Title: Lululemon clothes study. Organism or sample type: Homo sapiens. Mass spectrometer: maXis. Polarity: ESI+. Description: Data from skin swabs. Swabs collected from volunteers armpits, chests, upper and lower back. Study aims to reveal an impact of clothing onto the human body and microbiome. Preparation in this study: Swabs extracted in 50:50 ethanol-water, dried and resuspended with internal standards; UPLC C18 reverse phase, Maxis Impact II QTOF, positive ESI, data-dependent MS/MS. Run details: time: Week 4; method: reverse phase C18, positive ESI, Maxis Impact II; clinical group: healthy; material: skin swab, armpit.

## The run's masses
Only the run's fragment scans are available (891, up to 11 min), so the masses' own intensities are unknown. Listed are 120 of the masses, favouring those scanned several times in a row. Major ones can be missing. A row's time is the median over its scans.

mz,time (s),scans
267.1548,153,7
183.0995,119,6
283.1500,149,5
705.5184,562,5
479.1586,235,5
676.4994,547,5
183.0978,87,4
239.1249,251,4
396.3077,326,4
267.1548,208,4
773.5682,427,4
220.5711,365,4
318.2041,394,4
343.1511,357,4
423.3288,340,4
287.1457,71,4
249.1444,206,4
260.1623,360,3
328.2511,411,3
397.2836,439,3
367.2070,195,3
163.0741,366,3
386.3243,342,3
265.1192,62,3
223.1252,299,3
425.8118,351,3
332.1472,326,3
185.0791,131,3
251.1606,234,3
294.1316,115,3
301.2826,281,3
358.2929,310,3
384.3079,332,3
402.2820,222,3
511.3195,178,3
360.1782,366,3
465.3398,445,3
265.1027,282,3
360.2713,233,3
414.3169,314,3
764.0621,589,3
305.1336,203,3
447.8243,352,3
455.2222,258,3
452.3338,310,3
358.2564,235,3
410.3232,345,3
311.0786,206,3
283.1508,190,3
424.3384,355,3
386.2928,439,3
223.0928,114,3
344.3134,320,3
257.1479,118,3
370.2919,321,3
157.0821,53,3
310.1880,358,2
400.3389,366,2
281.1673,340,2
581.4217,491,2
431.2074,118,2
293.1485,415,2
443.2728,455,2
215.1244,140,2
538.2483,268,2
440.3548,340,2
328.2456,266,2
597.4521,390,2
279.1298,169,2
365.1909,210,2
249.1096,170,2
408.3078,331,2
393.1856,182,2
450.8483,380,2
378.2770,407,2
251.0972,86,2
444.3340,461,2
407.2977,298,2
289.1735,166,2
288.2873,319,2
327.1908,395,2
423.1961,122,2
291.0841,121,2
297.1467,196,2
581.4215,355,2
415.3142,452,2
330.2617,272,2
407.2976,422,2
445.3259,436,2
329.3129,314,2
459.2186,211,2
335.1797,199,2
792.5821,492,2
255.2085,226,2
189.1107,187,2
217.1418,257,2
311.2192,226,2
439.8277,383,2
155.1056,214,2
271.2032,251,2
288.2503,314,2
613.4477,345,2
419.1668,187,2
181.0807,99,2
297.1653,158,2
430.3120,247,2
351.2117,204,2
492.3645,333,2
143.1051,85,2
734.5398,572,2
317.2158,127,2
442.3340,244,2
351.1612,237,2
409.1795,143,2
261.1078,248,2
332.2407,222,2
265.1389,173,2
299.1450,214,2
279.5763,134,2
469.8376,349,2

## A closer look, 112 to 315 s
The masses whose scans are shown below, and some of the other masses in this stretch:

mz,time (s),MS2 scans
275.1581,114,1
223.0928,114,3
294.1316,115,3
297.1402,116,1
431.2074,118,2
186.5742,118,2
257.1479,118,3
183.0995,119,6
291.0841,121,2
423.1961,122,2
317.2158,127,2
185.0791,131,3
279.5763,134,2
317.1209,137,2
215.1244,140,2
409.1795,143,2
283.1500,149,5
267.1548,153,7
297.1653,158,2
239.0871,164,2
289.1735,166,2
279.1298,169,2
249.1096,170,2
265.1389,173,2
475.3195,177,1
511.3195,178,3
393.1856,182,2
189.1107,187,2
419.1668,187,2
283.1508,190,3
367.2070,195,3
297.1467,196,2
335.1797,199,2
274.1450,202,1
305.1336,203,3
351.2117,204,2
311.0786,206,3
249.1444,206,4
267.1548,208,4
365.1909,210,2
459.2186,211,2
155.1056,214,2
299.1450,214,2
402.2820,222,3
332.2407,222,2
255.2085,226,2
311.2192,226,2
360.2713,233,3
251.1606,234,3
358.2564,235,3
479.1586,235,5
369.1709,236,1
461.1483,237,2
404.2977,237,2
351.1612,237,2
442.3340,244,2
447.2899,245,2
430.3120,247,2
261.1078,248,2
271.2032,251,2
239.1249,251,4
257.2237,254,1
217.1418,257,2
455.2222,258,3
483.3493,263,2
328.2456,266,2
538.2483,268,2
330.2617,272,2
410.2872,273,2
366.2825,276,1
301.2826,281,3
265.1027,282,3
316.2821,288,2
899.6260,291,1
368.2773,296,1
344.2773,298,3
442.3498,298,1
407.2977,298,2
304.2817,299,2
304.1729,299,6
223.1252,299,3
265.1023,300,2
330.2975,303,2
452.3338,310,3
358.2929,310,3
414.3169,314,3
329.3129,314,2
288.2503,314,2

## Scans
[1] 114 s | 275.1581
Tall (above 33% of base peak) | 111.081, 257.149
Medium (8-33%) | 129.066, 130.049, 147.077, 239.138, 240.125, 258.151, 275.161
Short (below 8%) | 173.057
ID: [M+H]+ of C12H22N2O5; best candidate, uncertain: N(2)-(3-hydroxy-3-methylhexanoyl)-glutamine, CCCC(C)(O)CC(=O)NC(CCC(N)=O)C(=O)O. Likely class: Carboxylic acids and derivatives.
Chance of each structure for C12H22N2O5 [M+H]+:
N(2)-(3-hydroxy-3-methylhexanoyl)-glutamine, CCCC(C)(O)CC(=O)NC(CCC(N)=O)C(=O)O 0.59
not listed 0.41
Assigned peaks:
111.081: C7H11O+
129.066: C5H9N2O2+
130.049: C5H8NO3+
147.077: C5H11N2O3+
173.057: C6H9N2O4+
239.138: C12H19N2O3+
240.125: C12H18NO4+
257.149: C12H21N2O4+
275.161: C12H23N2O5+ (precursor)

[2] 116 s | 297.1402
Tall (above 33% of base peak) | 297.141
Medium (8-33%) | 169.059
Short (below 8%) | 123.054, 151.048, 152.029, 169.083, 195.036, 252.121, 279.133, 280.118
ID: Comes out with scan 1, and the two masses fit one molecule, C12H22N2O5, as [M+H]+ there and [M+Na]+ here. So this ion is probably C12H22N2NaO5+.
Assigned peaks:
151.048: C5H8N2NaO2+
169.059: C5H10N2NaO3+
195.036: C6H8N2NaO4+
252.121: C11H19NNaO4+
279.133: C12H20N2NaO4+
280.118: C12H19NNaO5+
297.141: C12H22N2NaO5+ (precursor)

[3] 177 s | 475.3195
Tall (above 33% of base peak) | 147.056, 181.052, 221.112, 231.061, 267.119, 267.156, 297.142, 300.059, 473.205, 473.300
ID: Tentative composition C24H44N4NaO4+. Another ion of the same compound would help confirm this.
Assigned peaks:
147.056: C8H7N2O+
231.061: C11H12NaO4+

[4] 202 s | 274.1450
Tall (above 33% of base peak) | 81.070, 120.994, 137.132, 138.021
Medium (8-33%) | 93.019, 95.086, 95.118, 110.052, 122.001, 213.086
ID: Likely formula C13H23NO3S ([M+H]+, ion C13H24NO3S+).
Chance of each structure for C13H23NO3S [M+H]+:
CC1(C)C2CCC1(C)C(NC(=O)CS(C)(=O)=O)C2 (in silico) 0.14
not listed 0.86
Assigned peaks:
81.070: C6H9+
95.086: C7H11+
137.132: C10H17+
138.021: C3H8NO3S+

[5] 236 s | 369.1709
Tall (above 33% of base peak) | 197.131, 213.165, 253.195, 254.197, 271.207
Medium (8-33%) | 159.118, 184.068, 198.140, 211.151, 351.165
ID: C19H28O5S, [M+H]+: dehydroepiandrosterone sulfate or an isomer (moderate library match). CC12CCC3C(CC=C4CC(OS(=O)(=O)O)CCC43C)C1CCC2=O.
Assigned peaks:
159.118: C12H15+
197.131: C15H17+
211.151: C13H23S+
271.207: C19H27O+
351.165: C19H27O4S+

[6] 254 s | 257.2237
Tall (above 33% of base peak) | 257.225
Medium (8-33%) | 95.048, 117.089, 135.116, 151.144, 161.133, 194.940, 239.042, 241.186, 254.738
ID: Tentative composition C19H29+. This scan alone may not settle the call. Some main peaks are unassigned, so the spectrum may be mixed.

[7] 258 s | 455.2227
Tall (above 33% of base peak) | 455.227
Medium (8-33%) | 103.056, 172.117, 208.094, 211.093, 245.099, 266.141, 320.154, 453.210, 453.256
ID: Ion formula C21H36NaO9+; adduct and structure open. Another ion of the same compound would help confirm this.

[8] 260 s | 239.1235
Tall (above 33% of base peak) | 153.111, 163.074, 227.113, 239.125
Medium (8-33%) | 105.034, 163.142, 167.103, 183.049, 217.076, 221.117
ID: Likely formula C11H20O4 ([M+Na]+, ion C11H20NaO4+). Another ion of the same compound would help confirm this.
Assigned peaks:
105.034: C7H5O+
167.103: C8H16NaO2+
221.117: C11H18NaO3+
239.125: C11H20NaO4+ (precursor)

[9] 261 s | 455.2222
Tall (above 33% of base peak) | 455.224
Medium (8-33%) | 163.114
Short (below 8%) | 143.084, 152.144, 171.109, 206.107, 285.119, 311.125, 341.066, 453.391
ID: Tentative composition C21H36NaO9+. Another ion of the same compound would help confirm this.

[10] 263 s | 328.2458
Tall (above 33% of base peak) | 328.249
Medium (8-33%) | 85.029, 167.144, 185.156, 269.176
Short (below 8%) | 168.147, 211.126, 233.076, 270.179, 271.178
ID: Tentative composition C18H34NO4+.
Assigned peaks:
85.029: C4H5O2+
167.144: C11H19O+
185.156: C11H21O2+
269.176: C15H25O4+
328.249: C18H34NO4+ (precursor)

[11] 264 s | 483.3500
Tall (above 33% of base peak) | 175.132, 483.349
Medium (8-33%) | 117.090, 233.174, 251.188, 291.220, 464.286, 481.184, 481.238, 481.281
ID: [M+H]+ of C24H50O9, probably PPG (8), CC(O)COC(C)COC(C)COC(C)COC(C)COC(C)COC(C)COC(C)CO.
Chance of each structure for C24H50O9 [M+H]+:
PPG (8), CC(O)COC(C)COC(C)COC(C)COC(C)COC(C)COC(C)COC(C)CO 0.82
not listed 0.18
Assigned peaks:
117.090: C6H13O2+
175.132: C9H19O3+
233.174: C12H25O4+
251.188: C12H27O5+
291.220: C15H31O5+
483.349: C24H51O9+ (precursor)

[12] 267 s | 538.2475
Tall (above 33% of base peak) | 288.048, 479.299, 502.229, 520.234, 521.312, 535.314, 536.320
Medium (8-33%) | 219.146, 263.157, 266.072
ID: Neutral losses: H2O to 520.234, 2 H2O to 502.229. No confident formula. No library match.

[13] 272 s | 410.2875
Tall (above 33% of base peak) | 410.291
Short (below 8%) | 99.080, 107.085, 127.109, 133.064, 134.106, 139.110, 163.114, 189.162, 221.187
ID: Likely formula C21H41NO5 ([M+Na]+, ion C21H41NNaO5+). Another ion of the same compound would help confirm this.
Assigned peaks:
99.080: C6H11O+
221.187: C13H26NaO+
410.291: C21H41NNaO5+ (precursor)

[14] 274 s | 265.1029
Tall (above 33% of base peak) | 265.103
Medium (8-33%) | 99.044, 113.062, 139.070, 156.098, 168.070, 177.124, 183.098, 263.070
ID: Tentative composition C12H18NaO5+. Another ion of the same compound would help confirm this.

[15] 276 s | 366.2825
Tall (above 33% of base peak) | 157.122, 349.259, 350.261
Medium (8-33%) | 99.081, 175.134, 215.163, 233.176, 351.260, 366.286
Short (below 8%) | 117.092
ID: Likely formula C18H36O6 ([M+NH4]+, ion C18H40NO6+).
Chance of each structure for C18H36O6 [M+NH4]+:
CC1COC(C)COC(C)COC(C)COC(C)COC(C)CO1 0.08
1,5,9,13,17,21-hexaoxacyclotetracosane, C1COCCCOCCCOCCCOCCCOCCCOC1 0.04
C=CCOCC(C)OCC(C)OCC(C)OCC(C)OCC(C)O 0.03
not listed 0.85
Assigned peaks:
99.081: C6H11O+
117.092: C6H13O2+
157.122: C9H17O2+
175.134: C9H19O3+
233.176: C12H25O4+
349.259: C18H37O6+
366.286: C18H40NO6+ (precursor)

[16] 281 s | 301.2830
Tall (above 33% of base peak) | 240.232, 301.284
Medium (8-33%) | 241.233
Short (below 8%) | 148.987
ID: Likely formula C17H36N2O2 ([M+H]+, ion C17H37N2O2+). This scan alone may not settle the call.
Chance of each structure for C17H36N2O2 [M+H]+:
lauramidopropyl dimethylamine oxide, CCCCCCCCCCCC(=O)NCCC[N+](C)(C)[O-] 0.45
not listed 0.55
Assigned peaks:
240.232: C15H30NO+
301.284: C17H37N2O2+ (precursor)

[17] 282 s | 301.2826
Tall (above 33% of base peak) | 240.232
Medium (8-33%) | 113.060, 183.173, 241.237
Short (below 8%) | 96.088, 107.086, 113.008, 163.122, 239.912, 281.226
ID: Likely formula C17H36N2O2 ([M+H]+, ion C17H37N2O2+). This scan alone may not settle the call.
Chance of each structure for C17H36N2O2 [M+H]+:
lauramidopropyl dimethylamine oxide, CCCCCCCCCCCC(=O)NCCC[N+](C)(C)[O-] 0.45
not listed 0.55
Assigned peaks:
107.086: C8H11+
113.060: C6H9O2+
183.173: C12H23O+
240.232: C15H30NO+

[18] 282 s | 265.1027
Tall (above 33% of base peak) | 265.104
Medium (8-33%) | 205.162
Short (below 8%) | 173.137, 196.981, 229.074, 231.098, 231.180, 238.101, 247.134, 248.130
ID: Tentative composition C12H18NaO5+. Another ion of the same compound would help confirm this.

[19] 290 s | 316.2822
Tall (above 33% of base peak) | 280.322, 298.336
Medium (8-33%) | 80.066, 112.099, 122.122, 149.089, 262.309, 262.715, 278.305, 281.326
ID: Tentative composition C18H38NO3+. This scan alone may not settle the call. Some main peaks are unassigned, so the spectrum may be mixed.

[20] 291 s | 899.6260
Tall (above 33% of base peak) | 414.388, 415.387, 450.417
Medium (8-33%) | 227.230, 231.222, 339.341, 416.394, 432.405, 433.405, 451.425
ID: Tentative composition C52H87N2O10+. This scan alone may not settle the call.
Assigned peaks:
339.341: C21H43N2O+
415.387: C24H51N2O3+
432.405: C25H54NO4+

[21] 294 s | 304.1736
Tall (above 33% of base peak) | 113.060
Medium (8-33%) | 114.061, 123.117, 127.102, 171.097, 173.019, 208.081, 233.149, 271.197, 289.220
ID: Tentative composition C14H26NO6+. This scan alone may not settle the call.
Chance of each structure for C14H22O6 [M+NH4]+:
C=C(C)C(=O)OCCOCCOCCOC(=O)C(=C)C 0.31
CC=CC(=O)OCCOCCOCCOC(=O)C=CC 0.03
not listed 0.66
Assigned peaks:
113.060: C6H9O2+
123.117: C9H15+
208.081: C7H14NO6+

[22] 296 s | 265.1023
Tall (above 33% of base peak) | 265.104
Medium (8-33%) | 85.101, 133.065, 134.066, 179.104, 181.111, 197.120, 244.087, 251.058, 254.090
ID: Neutral losses: C3H2O3 to 179.104. Low-mass fragments fit 85.101 C6H13+. No confident formula. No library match.

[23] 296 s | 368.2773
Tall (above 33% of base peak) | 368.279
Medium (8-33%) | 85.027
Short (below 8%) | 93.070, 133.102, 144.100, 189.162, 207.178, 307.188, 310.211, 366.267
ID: [M+H]+ of CAR 14:2, C21H37NO4 (rule-based lipid annotation).
Assigned peaks:
85.027: C4H5O2+
93.070: C7H9+
133.102: C10H13+
144.100: C7H14NO2+
189.162: C14H21+
368.279: C21H38NO4+ (precursor)

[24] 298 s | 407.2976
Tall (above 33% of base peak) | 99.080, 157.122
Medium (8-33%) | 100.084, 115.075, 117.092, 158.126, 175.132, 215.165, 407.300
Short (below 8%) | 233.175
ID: Likely formula C21H42O7 ([M+H]+, ion C21H43O7+).
Chance of each structure for C21H42O7 [M+H]+:
C=CCOCC(C)OCC(C)OCC(C)OCC(C)OCC(C)OCC(C)O 0.45
not listed 0.55
Assigned peaks:
99.080: C6H11O+
115.075: C6H11O2+
117.092: C6H13O2+
157.122: C9H17O2+
175.132: C9H19O3+
215.165: C12H23O3+
233.175: C12H25O4+
407.300: C21H43O7+ (precursor)

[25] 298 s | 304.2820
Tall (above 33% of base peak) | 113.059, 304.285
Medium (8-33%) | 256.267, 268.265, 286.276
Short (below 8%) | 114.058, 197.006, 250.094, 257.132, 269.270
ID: Tentative composition C17H38NO3+. This scan alone may not settle the call.
Assigned peaks:
113.059: C6H9O2+
256.267: C16H34NO+
268.265: C17H34NO+
286.276: C17H36NO2+
304.285: C17H38NO3+ (precursor)

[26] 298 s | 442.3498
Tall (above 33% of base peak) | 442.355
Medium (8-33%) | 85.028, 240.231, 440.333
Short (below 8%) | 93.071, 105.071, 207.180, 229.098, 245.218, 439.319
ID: Tentative composition C25H48NO5+. This spectrum alone may not be enough to confirm it.

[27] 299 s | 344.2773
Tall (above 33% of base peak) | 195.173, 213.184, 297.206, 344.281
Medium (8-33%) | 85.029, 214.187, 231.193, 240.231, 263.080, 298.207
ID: Tentative composition C19H38NO4+. This scan alone may not settle the call.
Assigned peaks:
85.029: C4H5O2+
195.173: C13H23O+
213.184: C13H25O2+
240.231: C15H30NO+
344.281: C19H38NO4+ (precursor)

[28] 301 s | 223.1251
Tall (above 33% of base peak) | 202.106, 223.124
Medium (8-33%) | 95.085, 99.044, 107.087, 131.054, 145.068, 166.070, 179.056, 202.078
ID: Low-mass fragments fit 107.087 C8H11+. No confident formula. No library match.

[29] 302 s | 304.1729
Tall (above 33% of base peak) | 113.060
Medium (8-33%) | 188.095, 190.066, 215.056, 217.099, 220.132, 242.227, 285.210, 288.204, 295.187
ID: Tentative formulas, best first: C14H26NO6+ 0.12. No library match.

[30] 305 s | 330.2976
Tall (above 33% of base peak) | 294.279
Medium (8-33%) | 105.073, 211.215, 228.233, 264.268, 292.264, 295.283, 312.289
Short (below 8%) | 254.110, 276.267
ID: Tentative composition C19H40NO3+.
Assigned peaks:
228.233: C14H30NO+
264.268: C18H34N+
276.267: C19H34N+
294.279: C19H36NO+
312.289: C19H38NO2+

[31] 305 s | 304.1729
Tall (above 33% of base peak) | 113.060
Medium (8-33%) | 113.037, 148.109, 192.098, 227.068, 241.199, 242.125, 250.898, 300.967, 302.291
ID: Tentative formulas, best first: C14H26NO6+ 0.08. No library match.

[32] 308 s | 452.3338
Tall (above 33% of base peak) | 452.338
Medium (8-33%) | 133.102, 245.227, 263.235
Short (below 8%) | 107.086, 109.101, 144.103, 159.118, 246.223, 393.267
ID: Tentative composition C26H46NO5+. This scan alone may not settle the call.
Assigned peaks:
107.086: C8H11+
109.101: C8H13+
133.102: C10H13+
144.103: C7H14NO2+
159.118: C12H15+
245.227: C18H29+
246.223: C17H28N+
263.235: C18H31O+
393.267: C23H37O5+
452.338: C26H46NO5+ (precursor)

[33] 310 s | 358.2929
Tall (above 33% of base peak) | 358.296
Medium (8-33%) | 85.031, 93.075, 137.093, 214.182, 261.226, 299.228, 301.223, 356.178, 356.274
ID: Tentative composition C20H40NO4+. This scan alone may not settle the call.

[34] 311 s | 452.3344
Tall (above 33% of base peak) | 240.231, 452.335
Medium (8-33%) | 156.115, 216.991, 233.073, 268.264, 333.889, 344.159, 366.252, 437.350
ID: Tentative composition C26H46NO5+. This scan alone may not settle the call.

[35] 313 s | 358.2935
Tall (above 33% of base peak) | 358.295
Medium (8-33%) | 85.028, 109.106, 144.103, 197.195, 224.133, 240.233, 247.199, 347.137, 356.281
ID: Tentative composition C20H40NO4+. This scan alone may not settle the call.

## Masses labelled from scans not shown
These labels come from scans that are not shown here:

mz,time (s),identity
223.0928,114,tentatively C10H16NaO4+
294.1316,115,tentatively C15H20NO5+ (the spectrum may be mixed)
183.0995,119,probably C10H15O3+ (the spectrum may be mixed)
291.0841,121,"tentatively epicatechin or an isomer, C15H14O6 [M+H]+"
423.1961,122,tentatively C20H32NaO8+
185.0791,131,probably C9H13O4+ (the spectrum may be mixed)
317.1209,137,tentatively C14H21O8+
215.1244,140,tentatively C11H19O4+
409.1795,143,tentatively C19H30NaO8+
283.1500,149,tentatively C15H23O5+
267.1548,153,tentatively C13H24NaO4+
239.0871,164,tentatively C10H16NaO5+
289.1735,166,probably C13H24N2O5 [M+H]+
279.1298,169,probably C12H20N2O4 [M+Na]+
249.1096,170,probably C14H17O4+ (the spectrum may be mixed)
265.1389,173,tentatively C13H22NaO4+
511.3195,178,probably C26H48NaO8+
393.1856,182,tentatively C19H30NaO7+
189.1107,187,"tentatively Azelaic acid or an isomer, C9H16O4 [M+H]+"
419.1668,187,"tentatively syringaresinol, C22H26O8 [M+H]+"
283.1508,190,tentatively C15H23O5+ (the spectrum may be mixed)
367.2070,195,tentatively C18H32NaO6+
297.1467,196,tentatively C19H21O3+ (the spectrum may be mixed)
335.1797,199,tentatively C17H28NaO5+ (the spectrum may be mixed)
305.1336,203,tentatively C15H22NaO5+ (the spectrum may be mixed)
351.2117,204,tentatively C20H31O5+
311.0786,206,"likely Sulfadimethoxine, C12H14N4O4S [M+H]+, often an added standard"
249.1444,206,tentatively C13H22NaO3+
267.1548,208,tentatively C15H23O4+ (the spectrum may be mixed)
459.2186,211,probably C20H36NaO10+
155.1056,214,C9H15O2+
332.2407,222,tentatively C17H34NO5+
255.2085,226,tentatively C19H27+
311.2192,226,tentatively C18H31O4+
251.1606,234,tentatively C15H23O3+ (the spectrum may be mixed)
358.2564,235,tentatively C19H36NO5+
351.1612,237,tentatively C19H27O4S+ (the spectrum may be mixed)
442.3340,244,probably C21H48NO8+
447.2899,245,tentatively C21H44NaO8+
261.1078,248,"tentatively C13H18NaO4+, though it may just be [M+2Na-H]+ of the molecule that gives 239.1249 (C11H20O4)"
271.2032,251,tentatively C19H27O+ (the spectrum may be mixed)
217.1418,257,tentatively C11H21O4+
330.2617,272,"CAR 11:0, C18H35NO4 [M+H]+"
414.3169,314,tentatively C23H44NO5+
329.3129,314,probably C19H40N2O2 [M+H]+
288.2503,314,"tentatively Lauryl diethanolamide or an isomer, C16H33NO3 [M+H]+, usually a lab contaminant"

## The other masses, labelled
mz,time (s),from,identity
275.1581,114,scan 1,"tentatively N(2)-(3-hydroxy-3-methylhexanoyl)-glutamine, C12H22N2O5 [M+H]+"
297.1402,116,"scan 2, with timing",probably [M+Na]+ of the molecule that gives 275.1581 (tentatively N(2)-(3-hydroxy-3-methylhexanoyl)-glutamine)
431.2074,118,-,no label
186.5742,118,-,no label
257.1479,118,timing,probably [M+H-H2O]+ of the molecule that gives 275.1581 (tentatively N(2)-(3-hydroxy-3-methylhexanoyl)-glutamine)
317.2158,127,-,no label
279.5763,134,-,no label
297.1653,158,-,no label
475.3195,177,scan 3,tentatively C24H44N4NaO4+
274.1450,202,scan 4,probably C13H23NO3S [M+H]+
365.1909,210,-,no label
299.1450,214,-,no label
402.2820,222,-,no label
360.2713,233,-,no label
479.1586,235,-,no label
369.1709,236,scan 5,"tentatively dehydroepiandrosterone sulfate or an isomer, C19H28O5S [M+H]+"
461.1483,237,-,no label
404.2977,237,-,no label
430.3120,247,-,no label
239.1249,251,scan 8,probably C11H20O4 [M+Na]+
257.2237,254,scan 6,tentatively C19H29+ (the spectrum may be mixed)
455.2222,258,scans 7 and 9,probably C21H36NaO9+
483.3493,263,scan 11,"likely PPG (8), C24H50O9 [M+H]+, usually a lab contaminant"
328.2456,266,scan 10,tentatively C18H34NO4+
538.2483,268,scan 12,no label
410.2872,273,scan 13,probably C21H41NO5 [M+Na]+
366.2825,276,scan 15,probably C18H36O6 [M+NH4]+
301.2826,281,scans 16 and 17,probably C17H36N2O2 [M+H]+
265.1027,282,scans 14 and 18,tentatively C12H18NaO5+
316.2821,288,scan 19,tentatively C18H38NO3+ (the spectrum may be mixed)
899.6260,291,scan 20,tentatively C52H87N2O10+
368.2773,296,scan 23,"CAR 14:2, C21H37NO4 [M+H]+"
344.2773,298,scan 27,tentatively C19H38NO4+
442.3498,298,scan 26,tentatively C25H48NO5+
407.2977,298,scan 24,probably C21H42O7 [M+H]+
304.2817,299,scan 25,tentatively C17H38NO3+
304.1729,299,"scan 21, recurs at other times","tentatively C14H26NO6+ (perhaps background, or a peak's tail)"
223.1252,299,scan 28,no label
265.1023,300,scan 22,no label
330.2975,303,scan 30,tentatively C19H40NO3+
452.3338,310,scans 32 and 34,tentatively C26H46NO5+
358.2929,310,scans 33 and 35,tentatively C20H40NO4+

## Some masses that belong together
- At 114 s, 3 masses probably come from one molecule, tentatively N(2)-(3-hydroxy-3-methylhexanoyl)-glutamine (C12H22N2O5): 275.1581 [M+H]+, 297.1402 [M+Na]+ and 257.1479 [M+H-H2O]+.